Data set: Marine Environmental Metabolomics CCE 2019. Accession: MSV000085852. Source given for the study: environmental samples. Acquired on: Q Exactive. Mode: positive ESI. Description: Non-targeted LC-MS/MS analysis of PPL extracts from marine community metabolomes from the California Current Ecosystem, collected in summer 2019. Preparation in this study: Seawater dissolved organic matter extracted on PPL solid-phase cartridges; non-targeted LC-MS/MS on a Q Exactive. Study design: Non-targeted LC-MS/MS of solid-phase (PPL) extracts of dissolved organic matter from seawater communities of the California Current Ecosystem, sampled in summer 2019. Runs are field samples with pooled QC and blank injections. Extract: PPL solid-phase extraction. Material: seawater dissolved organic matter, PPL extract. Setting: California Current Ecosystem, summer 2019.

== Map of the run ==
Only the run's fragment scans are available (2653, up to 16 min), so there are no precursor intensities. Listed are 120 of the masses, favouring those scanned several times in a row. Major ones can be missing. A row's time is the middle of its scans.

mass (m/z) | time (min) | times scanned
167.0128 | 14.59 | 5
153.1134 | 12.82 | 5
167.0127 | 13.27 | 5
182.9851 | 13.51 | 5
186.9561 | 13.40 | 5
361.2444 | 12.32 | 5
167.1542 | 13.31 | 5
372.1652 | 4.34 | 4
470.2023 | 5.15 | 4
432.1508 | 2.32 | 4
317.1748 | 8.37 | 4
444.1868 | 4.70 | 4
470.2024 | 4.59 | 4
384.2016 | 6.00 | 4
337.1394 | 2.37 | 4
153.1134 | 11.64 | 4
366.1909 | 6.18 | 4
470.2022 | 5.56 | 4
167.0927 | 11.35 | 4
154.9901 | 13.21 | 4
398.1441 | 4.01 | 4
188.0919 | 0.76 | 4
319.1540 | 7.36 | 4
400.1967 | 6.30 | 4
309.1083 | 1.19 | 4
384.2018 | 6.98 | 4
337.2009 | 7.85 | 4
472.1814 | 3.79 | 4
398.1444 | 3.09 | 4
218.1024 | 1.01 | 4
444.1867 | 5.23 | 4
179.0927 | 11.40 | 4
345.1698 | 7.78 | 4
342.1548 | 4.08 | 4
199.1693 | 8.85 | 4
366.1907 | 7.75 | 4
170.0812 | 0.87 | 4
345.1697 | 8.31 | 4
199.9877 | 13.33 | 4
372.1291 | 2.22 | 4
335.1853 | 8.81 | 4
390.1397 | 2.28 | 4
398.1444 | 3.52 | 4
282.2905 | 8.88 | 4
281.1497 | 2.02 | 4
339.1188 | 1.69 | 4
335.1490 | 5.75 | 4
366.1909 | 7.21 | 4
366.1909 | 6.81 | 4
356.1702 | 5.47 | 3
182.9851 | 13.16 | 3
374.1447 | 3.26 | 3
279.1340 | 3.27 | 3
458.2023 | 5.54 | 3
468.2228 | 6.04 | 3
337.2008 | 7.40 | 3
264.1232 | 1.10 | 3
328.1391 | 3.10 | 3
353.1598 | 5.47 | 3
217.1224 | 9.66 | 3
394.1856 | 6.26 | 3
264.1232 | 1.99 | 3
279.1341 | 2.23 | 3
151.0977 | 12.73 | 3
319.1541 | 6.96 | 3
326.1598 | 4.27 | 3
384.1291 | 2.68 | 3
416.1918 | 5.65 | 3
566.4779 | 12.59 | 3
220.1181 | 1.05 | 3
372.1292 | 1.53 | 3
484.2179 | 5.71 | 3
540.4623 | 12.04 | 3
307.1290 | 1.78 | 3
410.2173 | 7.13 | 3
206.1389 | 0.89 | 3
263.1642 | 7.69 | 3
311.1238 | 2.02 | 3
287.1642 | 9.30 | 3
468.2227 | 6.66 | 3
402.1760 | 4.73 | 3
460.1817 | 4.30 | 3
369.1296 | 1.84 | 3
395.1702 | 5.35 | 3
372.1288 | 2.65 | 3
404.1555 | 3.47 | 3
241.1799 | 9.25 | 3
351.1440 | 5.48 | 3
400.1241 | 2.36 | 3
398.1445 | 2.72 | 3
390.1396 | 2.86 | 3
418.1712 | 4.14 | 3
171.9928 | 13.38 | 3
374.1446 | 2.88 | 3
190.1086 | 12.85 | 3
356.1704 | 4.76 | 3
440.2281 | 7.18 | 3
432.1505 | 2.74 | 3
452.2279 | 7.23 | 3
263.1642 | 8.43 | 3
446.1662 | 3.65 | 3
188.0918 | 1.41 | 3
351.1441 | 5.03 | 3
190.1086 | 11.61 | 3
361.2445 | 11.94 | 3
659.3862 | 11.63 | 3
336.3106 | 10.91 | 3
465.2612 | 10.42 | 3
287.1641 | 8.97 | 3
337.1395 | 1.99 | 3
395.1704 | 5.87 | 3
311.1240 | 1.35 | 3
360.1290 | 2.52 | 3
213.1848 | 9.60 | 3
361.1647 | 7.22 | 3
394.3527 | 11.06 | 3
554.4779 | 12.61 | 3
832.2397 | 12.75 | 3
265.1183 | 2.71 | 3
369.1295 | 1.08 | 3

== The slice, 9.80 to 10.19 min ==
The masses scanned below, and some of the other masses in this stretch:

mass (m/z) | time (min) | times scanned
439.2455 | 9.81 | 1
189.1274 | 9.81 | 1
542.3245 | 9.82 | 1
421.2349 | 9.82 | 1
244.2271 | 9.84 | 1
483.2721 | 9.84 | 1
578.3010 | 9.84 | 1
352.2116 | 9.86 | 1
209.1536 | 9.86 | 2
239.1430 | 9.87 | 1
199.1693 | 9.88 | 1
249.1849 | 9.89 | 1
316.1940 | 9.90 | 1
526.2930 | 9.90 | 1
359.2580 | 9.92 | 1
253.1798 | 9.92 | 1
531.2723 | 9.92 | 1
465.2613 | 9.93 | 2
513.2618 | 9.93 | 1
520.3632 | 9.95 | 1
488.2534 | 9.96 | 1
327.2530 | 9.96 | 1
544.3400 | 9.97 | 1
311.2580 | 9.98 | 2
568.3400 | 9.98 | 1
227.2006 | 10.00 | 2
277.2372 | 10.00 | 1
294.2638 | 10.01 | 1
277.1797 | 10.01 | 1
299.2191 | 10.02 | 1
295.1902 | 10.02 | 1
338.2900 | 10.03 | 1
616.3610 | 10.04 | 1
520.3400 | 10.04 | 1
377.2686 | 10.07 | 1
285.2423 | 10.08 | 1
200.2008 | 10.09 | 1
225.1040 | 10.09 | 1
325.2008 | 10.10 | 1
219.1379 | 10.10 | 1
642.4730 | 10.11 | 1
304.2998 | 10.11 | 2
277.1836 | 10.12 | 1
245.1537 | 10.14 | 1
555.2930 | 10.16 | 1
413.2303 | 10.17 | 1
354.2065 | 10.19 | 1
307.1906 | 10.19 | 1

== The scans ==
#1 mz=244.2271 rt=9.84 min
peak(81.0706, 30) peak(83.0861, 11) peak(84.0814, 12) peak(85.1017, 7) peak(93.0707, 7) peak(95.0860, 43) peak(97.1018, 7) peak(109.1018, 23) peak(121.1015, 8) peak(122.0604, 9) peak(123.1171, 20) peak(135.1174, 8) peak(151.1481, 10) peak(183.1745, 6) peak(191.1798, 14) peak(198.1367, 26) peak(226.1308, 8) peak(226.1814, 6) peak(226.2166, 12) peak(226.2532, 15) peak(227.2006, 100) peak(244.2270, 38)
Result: Likely formula C14H29NO2 ([M+H]+, ion C14H30NO2+). Likely class: Organonitrogen compounds.
Structure candidates for C14H29NO2 [M+H]+, most likely first: N-lauroylethanolamine, CCCCCCCCCCCC(=O)NCCO, p=11%; not listed, p=89%
Peaks: 81.0706 C6H9+; 83.0861 C6H11+; 84.0814 C5H10N+; 85.1017 C6H13+; 93.0707 C7H9+; 95.0860 C7H11+; 97.1018 C7H13+; 109.1018 C8H13+; 121.1015 C9H13+; 123.1171 C9H15+; 151.1481 C11H19+; 183.1745 C12H23O+ (loss of C2H7NO); 191.1798 C14H23+ (loss of 2 H2O + NH3); 226.2166 C14H28NO+ (loss of H2O); 227.2006 C14H27O2+ (loss of NH3); 244.2270 C14H30NO2+ precursor

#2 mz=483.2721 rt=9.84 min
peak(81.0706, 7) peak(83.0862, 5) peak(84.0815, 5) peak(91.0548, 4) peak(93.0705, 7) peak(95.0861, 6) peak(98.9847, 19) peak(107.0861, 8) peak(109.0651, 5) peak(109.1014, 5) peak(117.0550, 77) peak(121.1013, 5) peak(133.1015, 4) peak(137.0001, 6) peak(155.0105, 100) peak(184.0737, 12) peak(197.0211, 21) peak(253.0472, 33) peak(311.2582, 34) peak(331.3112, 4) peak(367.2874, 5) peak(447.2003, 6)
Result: [M+H]+ of LPG 16:1, C22H43O9P.
Peaks: 81.0706 C6H9+; 83.0862 C6H11+; 91.0548 C7H7+; 93.0705 C7H9+; 95.0861 C7H11+; 98.9847 H4O4P+; 107.0861 C8H11+; 109.0651 C7H9O+; 109.1014 C8H13+; 117.0550 C5H9O3+; 121.1013 C9H13+; 137.0001 C3H6O4P+; 155.0105 C3H8O5P+; 197.0211 C5H10O6P+; 253.0472 C8H14O7P+; 311.2582 C19H35O3+

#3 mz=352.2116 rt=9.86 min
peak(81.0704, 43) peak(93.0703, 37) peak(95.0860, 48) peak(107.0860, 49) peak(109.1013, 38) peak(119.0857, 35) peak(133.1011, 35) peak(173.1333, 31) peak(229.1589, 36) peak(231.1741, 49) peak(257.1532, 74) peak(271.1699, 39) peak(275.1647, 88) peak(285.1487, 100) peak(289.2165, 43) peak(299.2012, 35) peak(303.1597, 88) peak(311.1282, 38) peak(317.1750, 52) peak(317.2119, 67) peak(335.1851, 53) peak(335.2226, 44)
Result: Likely formula C19H26O5 ([M+NH4]+, ion C19H30NO5+).
Peaks: 81.0704 C6H9+; 93.0703 C7H9+; 95.0860 C7H11+; 107.0860 C8H11+; 109.1013 C8H13+; 119.0857 C9H11+; 173.1333 C13H17+; 229.1589 C16H21O+; 271.1699 C18H23O2+; 275.1647 C17H23O3+ (loss of C2H7NO2); 285.1487 C18H21O3+; 303.1597 C18H23O4+; 317.1750 C19H25O4+ (loss of H2O + NH3)

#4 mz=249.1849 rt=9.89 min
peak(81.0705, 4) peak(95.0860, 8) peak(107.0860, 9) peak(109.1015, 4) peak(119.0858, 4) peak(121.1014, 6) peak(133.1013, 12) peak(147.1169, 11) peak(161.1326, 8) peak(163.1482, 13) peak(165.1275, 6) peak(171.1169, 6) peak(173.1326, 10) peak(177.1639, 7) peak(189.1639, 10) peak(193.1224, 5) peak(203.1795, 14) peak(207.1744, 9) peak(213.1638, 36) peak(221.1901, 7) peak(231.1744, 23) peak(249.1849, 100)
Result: The ion is C16H25O2+.
Peaks: 81.0705 C6H9+; 95.0860 C7H11+; 107.0860 C8H11+; 109.1015 C8H13+; 119.0858 C9H11+; 121.1014 C9H13+; 147.1169 C11H15+; 161.1326 C12H17+ (loss of C4H8O2); 163.1482 C12H19+ (loss of C4H6O2); 165.1275 C11H17O+ (loss of C5H8O); 171.1169 C13H15+; 173.1326 C13H17+ (loss of C3H8O2); 177.1639 C13H21+ (loss of C3H4O2); 189.1639 C14H21+ (loss of C2H4O2); 193.1224 C12H17O2+ (loss of C4H8); 203.1795 C15H23+ (loss of CH2O2); 207.1744 C14H23O+ (loss of C2H2O); 213.1638 C16H21+ (loss of 2 H2O); 221.1901 C15H25O+ (loss of CO); 231.1744 C16H23O+ (loss of H2O); 249.1849 C16H25O2+ precursor

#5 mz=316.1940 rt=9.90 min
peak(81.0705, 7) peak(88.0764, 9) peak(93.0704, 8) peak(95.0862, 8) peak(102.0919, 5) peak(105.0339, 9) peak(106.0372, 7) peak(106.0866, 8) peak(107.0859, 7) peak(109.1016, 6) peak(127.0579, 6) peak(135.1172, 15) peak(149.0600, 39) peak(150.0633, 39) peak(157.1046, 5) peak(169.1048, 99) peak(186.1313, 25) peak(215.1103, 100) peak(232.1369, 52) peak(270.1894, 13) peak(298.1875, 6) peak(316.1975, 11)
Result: Likely formula C16H29NO3S ([M+H]+, ion C16H30NO3S+).
Peaks: 81.0705 C6H9+; 88.0764 C4H10NO+; 93.0704 C7H9+; 95.0862 C7H11+; 102.0919 C5H12NO+; 105.0339 C7H5O+; 106.0866 C4H12NO2+; 107.0859 C8H11+; 109.1016 C8H13+; 127.0579 C7H11S+; 135.1172 C10H15+; 149.0600 C9H9O2+; 157.1046 C9H17S+; 169.1048 C10H17S+; 186.1313 C10H20NS+; 215.1103 C11H19O2S+; 232.1369 C11H22NO2S+ (loss of C5H8O); 270.1894 C15H28NOS+ (loss of CH2O2); 316.1975 C16H30NO3S+ precursor

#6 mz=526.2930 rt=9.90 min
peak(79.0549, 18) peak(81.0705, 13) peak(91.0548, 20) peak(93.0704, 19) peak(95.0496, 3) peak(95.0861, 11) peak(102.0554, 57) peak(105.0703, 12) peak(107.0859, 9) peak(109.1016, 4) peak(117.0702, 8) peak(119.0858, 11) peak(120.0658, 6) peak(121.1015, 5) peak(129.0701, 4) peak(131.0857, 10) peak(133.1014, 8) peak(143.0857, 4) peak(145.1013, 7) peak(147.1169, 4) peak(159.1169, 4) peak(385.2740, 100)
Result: Level 3: LPE 22:6 | C27H44NO7P | [M+H]+.
Peaks: 79.0549 C6H7+; 81.0705 C6H9+; 91.0548 C7H7+; 93.0704 C7H9+; 95.0861 C7H11+; 102.0554 C4H8NO2+; 105.0703 C8H9+; 107.0859 C8H11+; 117.0702 C9H9+; 119.0858 C9H11+; 120.0658 C4H10NO3+; 121.1015 C9H13+; 131.0857 C10H11+; 147.1169 C11H15+; 159.1169 C12H15+; 385.2740 C25H37O3+

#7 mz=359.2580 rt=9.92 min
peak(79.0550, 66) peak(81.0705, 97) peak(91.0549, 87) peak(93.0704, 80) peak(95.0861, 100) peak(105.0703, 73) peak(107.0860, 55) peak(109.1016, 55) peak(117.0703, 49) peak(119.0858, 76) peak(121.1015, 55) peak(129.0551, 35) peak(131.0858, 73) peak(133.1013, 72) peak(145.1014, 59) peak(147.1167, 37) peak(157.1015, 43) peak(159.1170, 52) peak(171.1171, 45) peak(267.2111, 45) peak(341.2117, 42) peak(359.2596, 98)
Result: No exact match. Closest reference: *OCC1CO1 with * = one 20:4 acyl chain ([M+H]+ 361.2737), shifted by -2.0157 (-H2). Likely C23H34O3, observed as [M+H]+. Reads as two fewer hydrogens (one more ring or double bond). The link is tentative.
Peaks: 79.0550 C6H7+; 81.0705 C6H9+; 91.0549 C7H7+; 93.0704 C7H9+; 95.0861 C7H11+; 105.0703 C8H9+; 107.0860 C8H11+; 109.1016 C8H13+; 117.0703 C9H9+; 119.0858 C9H11+; 121.1015 C9H13+; 129.0551 C6H9O3+; 131.0858 C10H11+; 147.1167 C11H15+; 157.1015 C12H13+; 159.1170 C12H15+; 171.1171 C13H15+; 267.2111 C20H27+ (loss of C3H8O3); 359.2596 C23H35O3+ precursor

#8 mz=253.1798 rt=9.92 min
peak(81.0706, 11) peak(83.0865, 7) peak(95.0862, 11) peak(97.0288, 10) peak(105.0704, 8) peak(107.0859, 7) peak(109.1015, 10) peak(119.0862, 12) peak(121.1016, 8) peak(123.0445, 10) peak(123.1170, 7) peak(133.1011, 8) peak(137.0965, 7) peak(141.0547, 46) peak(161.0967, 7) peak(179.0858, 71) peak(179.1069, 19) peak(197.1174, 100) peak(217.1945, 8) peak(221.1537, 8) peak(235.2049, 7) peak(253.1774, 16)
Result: Likely formula C15H24O3 ([M+H]+, ion C15H25O3+).
Peaks: 81.0706 C6H9+; 83.0865 C6H11+; 95.0862 C7H11+; 97.0288 C5H5O2+; 105.0704 C8H9+; 107.0859 C8H11+; 109.1015 C8H13+; 119.0862 C9H11+; 121.1016 C9H13+; 123.0445 C7H7O2+; 123.1170 C9H15+; 137.0965 C9H13O+; 141.0547 C7H9O3+; 179.1069 C11H15O2+ (loss of C4H10O); 197.1174 C11H17O3+ (loss of C4H8); 221.1537 C14H21O2+ (loss of CH4O)

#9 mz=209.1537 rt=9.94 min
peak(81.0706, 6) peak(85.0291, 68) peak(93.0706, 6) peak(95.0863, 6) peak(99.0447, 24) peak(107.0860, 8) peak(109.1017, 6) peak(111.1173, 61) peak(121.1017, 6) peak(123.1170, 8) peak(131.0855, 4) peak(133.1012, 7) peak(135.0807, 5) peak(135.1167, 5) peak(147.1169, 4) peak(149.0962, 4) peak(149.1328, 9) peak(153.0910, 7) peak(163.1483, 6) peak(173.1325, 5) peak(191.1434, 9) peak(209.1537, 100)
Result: The ion is C13H21O2+.
Peaks: 81.0706 C6H9+; 85.0291 C4H5O2+; 93.0706 C7H9+; 95.0863 C7H11+; 99.0447 C5H7O2+; 107.0860 C8H11+; 109.1017 C8H13+; 111.1173 C8H15+ (loss of C5H6O2); 121.1017 C9H13+ (loss of C4H8O2); 123.1170 C9H15+ (loss of C4H6O2); 131.0855 C10H11+; 135.0807 C9H11O+ (loss of C4H10O); 135.1167 C10H15+ (loss of C3H6O2); 147.1169 C11H15+ (loss of C2H6O2); 149.0962 C10H13O+ (loss of C3H8O); 149.1328 C11H17+ (loss of C2H4O2); 153.0910 C9H13O2+ (loss of C4H8); 163.1483 C12H19+ (loss of CH2O2); 173.1325 C13H17+ (loss of 2 H2O); 191.1434 C13H19O+ (loss of H2O); 209.1537 C13H21O2+ precursor

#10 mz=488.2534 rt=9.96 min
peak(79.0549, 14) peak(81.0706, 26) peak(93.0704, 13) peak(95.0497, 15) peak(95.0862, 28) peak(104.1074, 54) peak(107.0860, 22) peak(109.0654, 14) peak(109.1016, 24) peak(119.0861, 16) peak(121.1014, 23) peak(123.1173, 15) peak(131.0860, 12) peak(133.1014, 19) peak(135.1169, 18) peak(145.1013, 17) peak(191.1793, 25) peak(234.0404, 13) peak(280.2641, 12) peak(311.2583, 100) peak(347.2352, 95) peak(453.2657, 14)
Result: Losses from the precursor: C2H8NO4P to 347.2352. Small ions: 135.1169 C10H15+, 131.0860 C10H11+, 123.1173 C9H15+, 121.1014 C9H13+, 119.0861 C9H11+, 109.1016 C8H13+, 109.0654 C7H9O+, 107.0860 C8H11+, 104.1074 C5H14NO+, 95.0862 C7H11+, 95.0497 C6H7O+, 93.0704 C7H9+, 81.0706 C6H9+, 79.0549 C6H7+. Commonly read as 104.1074 (choline), though other structures fit. No formula scored well. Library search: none.

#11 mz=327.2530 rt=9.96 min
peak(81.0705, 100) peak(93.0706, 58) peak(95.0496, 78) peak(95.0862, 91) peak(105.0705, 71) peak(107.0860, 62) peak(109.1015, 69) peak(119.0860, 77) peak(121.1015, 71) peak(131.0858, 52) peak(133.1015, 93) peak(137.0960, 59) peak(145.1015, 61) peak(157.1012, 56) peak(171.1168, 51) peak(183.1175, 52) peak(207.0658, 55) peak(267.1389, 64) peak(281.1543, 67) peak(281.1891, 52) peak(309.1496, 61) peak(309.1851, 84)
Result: The ion is C19H35O4+.
Peaks: 81.0705 C6H9+; 93.0706 C7H9+; 95.0496 C6H7O+; 95.0862 C7H11+; 105.0705 C8H9+; 107.0860 C8H11+; 109.1015 C8H13+; 119.0860 C9H11+; 121.1015 C9H13+; 131.0858 C10H11+; 137.0960 C9H13O+; 157.1012 C12H13+; 171.1168 C13H15+

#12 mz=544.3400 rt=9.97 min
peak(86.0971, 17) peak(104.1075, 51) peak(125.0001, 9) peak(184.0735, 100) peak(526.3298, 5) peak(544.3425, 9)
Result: Lipid: LPC 20:4 (C28H50NO7P, [M+H]+).
Peaks: 86.0971 C5H12N+; 104.1075 C5H14NO+; 125.0001 C2H6O4P+; 184.0735 C5H15NO4P+; 526.3298 C28H49NO6P+ (loss of H2O); 544.3425 C28H51NO7P+ precursor

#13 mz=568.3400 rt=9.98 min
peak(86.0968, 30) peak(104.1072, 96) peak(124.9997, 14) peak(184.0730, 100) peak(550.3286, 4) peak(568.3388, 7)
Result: lysophosphatidylcholine; LPC 22:6; C30H50NO7P; [M+H]+.
Peaks: 86.0968 C5H12N+; 104.1072 C5H14NO+; 124.9997 C2H6O4P+; 184.0730 C5H15NO4P+; 568.3388 C30H51NO7P+ precursor

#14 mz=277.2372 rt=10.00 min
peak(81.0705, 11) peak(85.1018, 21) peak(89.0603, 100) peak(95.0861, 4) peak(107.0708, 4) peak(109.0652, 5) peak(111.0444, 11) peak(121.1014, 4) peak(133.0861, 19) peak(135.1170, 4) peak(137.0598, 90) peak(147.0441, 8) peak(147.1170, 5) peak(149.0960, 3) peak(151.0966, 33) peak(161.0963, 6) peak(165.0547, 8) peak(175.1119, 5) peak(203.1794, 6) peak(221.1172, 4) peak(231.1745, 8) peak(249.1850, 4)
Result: Likely formula C15H32O4 ([M+H]+, ion C15H33O4+).
Structure candidates for C15H32O4 [M+H]+, most likely first: 2-[2-(2-nonoxyethoxy)ethoxy]ethanol, CCCCCCCCCOCCOCCOCCO, p=44%; not listed, p=56%
Peaks: 81.0705 C6H9+; 85.1018 C6H13+; 107.0708 C4H11O3+; 109.0652 C7H9O+; 135.1170 C10H15+; 147.1170 C11H15+; 151.0966 C6H15O4+

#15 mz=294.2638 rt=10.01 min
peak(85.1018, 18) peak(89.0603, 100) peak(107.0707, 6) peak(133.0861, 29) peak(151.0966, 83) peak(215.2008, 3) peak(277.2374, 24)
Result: Elutes with scan 14, and the two masses fit one molecule, C15H32O4, as [M+H]+ there and [M+NH4]+ here. That would make the ion C15H36NO4+.
Structure candidates for C15H32O4 [M+NH4]+, most likely first: 2-[2-(2-nonoxyethoxy)ethoxy]ethanol, CCCCCCCCCOCCOCCOCCO, p=45%; 2-[2-[2-(7-methyloctoxy)ethoxy]ethoxy]ethanol, CC(C)CCCCCCOCCOCCOCCO, p=4%; not listed, p=51%
Peaks: 85.1018 C6H13+; 107.0707 C4H11O3+; 151.0966 C6H15O4+; 277.2374 C15H33O4+ (loss of NH3)

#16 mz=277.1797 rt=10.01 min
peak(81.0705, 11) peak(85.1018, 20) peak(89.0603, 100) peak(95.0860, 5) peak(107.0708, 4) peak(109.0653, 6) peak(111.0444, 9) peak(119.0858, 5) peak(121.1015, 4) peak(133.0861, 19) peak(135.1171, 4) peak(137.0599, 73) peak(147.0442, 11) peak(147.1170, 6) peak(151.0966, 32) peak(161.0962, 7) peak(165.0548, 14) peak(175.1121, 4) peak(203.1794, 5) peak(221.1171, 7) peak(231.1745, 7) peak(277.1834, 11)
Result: The ion is C17H25O3+.
Peaks: 81.0705 C6H9+; 85.1018 C6H13+; 95.0860 C7H11+; 107.0708 C4H11O3+; 109.0653 C7H9O+; 111.0444 C6H7O2+; 119.0858 C9H11+; 121.1015 C9H13+; 135.1171 C10H15+; 137.0599 C8H9O2+; 147.0442 C9H7O2+; 147.1170 C11H15+; 161.0962 C11H13O+; 165.0548 C9H9O3+; 175.1121 C12H15O+; 203.1794 C15H23+ (loss of C2H2O3); 221.1171 C13H17O3+ (loss of C4H8); 231.1745 C16H23O+ (loss of CH2O2); 277.1834 C17H25O3+ precursor

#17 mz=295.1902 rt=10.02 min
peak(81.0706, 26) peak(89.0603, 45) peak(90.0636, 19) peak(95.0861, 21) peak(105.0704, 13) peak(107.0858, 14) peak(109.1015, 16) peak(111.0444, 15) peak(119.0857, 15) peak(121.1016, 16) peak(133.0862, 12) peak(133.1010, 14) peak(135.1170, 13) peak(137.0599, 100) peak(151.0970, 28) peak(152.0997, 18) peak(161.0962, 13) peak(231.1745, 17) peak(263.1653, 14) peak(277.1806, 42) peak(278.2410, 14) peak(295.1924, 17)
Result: Likely formula C17H26O4 ([M+H]+, ion C17H27O4+).
Peaks: 81.0706 C6H9+; 95.0861 C7H11+; 105.0704 C8H9+; 107.0858 C8H11+; 109.1015 C8H13+; 111.0444 C6H7O2+; 119.0857 C9H11+; 121.1016 C9H13+; 135.1170 C10H15+; 137.0599 C8H9O2+; 151.0970 C6H15O4+; 161.0962 C11H13O+; 231.1745 C16H23O+ (loss of CH2O2 + H2O); 263.1653 C16H23O3+ (loss of CH4O); 277.1806 C17H25O3+ (loss of H2O); 295.1924 C17H27O4+ precursor

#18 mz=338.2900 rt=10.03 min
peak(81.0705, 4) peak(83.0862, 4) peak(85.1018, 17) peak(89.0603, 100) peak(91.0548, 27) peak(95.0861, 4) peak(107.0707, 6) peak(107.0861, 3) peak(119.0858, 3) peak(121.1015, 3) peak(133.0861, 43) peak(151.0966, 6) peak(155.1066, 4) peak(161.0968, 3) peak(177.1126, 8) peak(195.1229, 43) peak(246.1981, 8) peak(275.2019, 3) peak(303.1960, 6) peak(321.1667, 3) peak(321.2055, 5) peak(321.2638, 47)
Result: Likely formula C17H36O5 ([M+NH4]+, ion C17H40NO5+). Likely class: Organooxygen compounds.
Structure candidates for C17H36O5 [M+NH4]+, most likely first: 2-[2-[2-(2-nonoxyethoxy)ethoxy]ethoxy]ethanol, CCCCCCCCCOCCOCCOCCOCCO, p=34%; 2-[2-[2-[2-(7-methyloctoxy)ethoxy]ethoxy]ethoxy]ethanol, CC(C)CCCCCCOCCOCCOCCOCCO, p=6%; not listed, p=60%
Peaks: 85.1018 C6H13+; 91.0548 C7H7+; 95.0861 C7H11+; 107.0707 C4H11O3+; 151.0966 C6H15O4+; 195.1229 C8H19O5+; 321.2638 C17H37O5+ (loss of NH3)

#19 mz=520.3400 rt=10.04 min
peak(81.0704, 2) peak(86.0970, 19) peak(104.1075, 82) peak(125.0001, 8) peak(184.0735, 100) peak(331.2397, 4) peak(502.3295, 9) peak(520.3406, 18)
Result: Fragments are those of a lysophosphatidylcholine. Mass fits LPC 18:2, C26H50NO7P, as [M+H]+.
Peaks: 86.0970 C5H12N+; 104.1075 C5H14NO+; 125.0001 C2H6O4P+; 184.0735 C5H15NO4P+; 502.3295 C26H49NO6P+ (loss of H2O); 520.3406 C26H51NO7P+ precursor

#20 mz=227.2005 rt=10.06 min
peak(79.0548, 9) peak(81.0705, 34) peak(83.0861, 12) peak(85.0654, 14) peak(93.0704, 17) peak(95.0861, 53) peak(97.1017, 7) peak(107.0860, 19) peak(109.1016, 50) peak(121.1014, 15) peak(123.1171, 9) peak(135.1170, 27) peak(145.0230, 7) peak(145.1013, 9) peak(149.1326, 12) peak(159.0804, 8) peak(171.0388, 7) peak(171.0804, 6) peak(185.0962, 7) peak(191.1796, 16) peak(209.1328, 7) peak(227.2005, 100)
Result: The ion is C14H27O2+.
Peaks: 79.0548 C6H7+; 81.0705 C6H9+; 83.0861 C6H11+; 85.0654 C5H9O+; 93.0704 C7H9+; 95.0861 C7H11+; 97.1017 C7H13+; 107.0860 C8H11+; 109.1016 C8H13+; 121.1014 C9H13+; 123.1171 C9H15+; 149.1326 C11H17+; 191.1796 C14H23+ (loss of 2 H2O); 227.2005 C14H27O2+ precursor

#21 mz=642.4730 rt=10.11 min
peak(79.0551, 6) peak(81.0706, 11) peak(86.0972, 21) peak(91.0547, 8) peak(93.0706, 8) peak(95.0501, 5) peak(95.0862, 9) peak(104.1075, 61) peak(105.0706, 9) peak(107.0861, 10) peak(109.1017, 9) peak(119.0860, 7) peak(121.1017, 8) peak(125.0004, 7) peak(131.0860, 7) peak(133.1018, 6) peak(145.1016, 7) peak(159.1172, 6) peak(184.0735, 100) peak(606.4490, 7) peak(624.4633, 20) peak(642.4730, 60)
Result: Formula only (level 4): ion C39H64NO6+; adduct uncertain.
Peaks: 79.0551 C6H7+; 81.0706 C6H9+; 86.0972 C5H12N+; 91.0547 C7H7+; 93.0706 C7H9+; 95.0501 C6H7O+; 95.0862 C7H11+; 104.1075 C5H14NO+; 105.0706 C8H9+; 107.0861 C8H11+; 109.1017 C8H13+; 119.0860 C9H11+; 121.1017 C9H13+; 131.0860 C10H11+; 159.1172 C12H15+; 624.4633 C39H62NO5+ (loss of H2O); 642.4730 C39H64NO6+ precursor

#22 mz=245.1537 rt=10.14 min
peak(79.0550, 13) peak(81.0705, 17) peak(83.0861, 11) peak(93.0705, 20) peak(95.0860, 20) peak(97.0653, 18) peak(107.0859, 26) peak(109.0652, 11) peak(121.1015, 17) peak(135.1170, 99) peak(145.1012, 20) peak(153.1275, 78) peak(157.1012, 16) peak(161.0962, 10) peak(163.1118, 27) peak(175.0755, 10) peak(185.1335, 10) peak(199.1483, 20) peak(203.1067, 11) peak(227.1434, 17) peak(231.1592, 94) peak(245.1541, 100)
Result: The ion is C16H21O2+.
Peaks: 79.0550 C6H7+; 81.0705 C6H9+; 83.0861 C6H11+; 93.0705 C7H9+; 95.0860 C7H11+; 97.0653 C6H9O+; 107.0859 C8H11+; 109.0652 C7H9O+; 121.1015 C9H13+; 135.1170 C10H15+; 153.1275 C10H17O+ (loss of C6H4O); 157.1012 C12H13+ (loss of C4H8O2); 161.0962 C11H13O+ (loss of C5H8O); 163.1118 C11H15O+ (loss of C5H6O); 175.0755 C11H11O2+ (loss of C5H10); 185.1335 C14H17+ (loss of C2H4O2); 199.1483 C15H19+ (loss of CH2O2); 203.1067 C13H15O2+ (loss of C3H6); 227.1434 C16H19O+ (loss of H2O); 245.1541 C16H21O2+ precursor

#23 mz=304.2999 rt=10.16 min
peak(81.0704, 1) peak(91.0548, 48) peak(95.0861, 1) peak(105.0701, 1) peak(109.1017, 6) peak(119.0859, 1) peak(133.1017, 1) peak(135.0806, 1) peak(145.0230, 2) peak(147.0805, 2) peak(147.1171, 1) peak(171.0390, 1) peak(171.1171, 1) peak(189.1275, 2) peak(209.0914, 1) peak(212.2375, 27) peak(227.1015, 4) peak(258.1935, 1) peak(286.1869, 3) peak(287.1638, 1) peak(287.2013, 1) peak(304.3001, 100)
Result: Benzododecinium, CCCCCCCCCCCC[N+](C)(C)Cc1ccccc1 or a close isomer (C21H38N, [M]+). Likely class: Benzene and substituted derivatives.
Peaks: 91.0548 C7H7+; 109.1017 C8H13+; 212.2375 C14H30N+ (loss of C7H8); 304.3001 C21H38N+ precursor

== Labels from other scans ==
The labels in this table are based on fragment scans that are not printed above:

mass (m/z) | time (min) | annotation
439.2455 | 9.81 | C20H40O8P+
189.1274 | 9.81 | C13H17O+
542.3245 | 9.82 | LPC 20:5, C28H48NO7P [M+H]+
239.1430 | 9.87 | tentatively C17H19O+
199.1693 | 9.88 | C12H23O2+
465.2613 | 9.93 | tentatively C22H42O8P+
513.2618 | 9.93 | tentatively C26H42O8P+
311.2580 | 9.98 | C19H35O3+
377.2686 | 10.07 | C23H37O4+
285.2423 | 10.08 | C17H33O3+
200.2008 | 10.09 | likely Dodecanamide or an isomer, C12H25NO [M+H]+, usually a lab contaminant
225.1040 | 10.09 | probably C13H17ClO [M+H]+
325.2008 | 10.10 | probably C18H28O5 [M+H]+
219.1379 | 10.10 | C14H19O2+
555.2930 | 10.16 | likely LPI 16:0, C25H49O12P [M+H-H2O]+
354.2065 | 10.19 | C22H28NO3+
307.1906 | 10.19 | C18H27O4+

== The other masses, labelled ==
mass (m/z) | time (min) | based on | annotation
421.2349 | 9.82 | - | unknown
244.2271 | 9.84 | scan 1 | probably C14H29NO2 [M+H]+
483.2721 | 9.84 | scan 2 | LPG 16:1, C22H43O9P [M+H]+
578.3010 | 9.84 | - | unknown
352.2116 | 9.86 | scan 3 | probably C19H26O5 [M+NH4]+
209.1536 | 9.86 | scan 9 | C13H21O2+
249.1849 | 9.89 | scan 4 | C16H25O2+
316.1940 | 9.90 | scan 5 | probably C16H29NO3S [M+H]+
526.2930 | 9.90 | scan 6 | LPE 22:6, C27H44NO7P [M+H]+
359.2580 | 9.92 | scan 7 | probably C23H34O3 [M+H]+
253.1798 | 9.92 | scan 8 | probably C15H24O3 [M+H]+
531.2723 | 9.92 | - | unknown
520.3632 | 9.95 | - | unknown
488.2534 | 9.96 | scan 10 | unknown
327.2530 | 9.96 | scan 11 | C19H35O4+
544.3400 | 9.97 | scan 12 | LPC 20:4, C28H50NO7P [M+H]+
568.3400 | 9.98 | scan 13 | LPC 22:6, C30H50NO7P [M+H]+
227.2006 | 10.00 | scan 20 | C14H27O2+
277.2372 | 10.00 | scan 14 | probably C15H32O4 [M+H]+
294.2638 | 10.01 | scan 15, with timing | probably [M+NH4]+ of the molecule that gives 277.2372 (C15H32O4)
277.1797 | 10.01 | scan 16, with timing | probably [M+H-H2O]+ of the molecule that gives 295.1902 (C17H26O4)
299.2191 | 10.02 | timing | probably [M+Na]+ of the molecule that gives 277.2372 (C15H32O4)
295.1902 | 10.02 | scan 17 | probably C17H26O4 [M+H]+
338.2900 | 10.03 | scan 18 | probably C17H36O5 [M+NH4]+
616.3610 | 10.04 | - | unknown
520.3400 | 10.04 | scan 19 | LPC 18:2, C26H50NO7P [M+H]+
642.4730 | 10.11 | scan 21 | C39H64NO6+
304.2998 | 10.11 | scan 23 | Benzododecinium or an isomer, C21H38N [M]+, usually a lab contaminant
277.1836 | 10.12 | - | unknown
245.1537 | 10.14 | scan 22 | C16H21O2+
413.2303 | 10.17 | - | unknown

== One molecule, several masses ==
- At 10.00 min, 3 masses probably come from one molecule, C15H32O4: 277.2372 [M+H]+, 299.2191 [M+Na]+ and 294.2638 [M+NH4]+.
- At 10.02 min, 2 masses probably come from one molecule, C17H26O4: 295.1902 [M+H]+ and 277.1797 [M+H-H2O]+.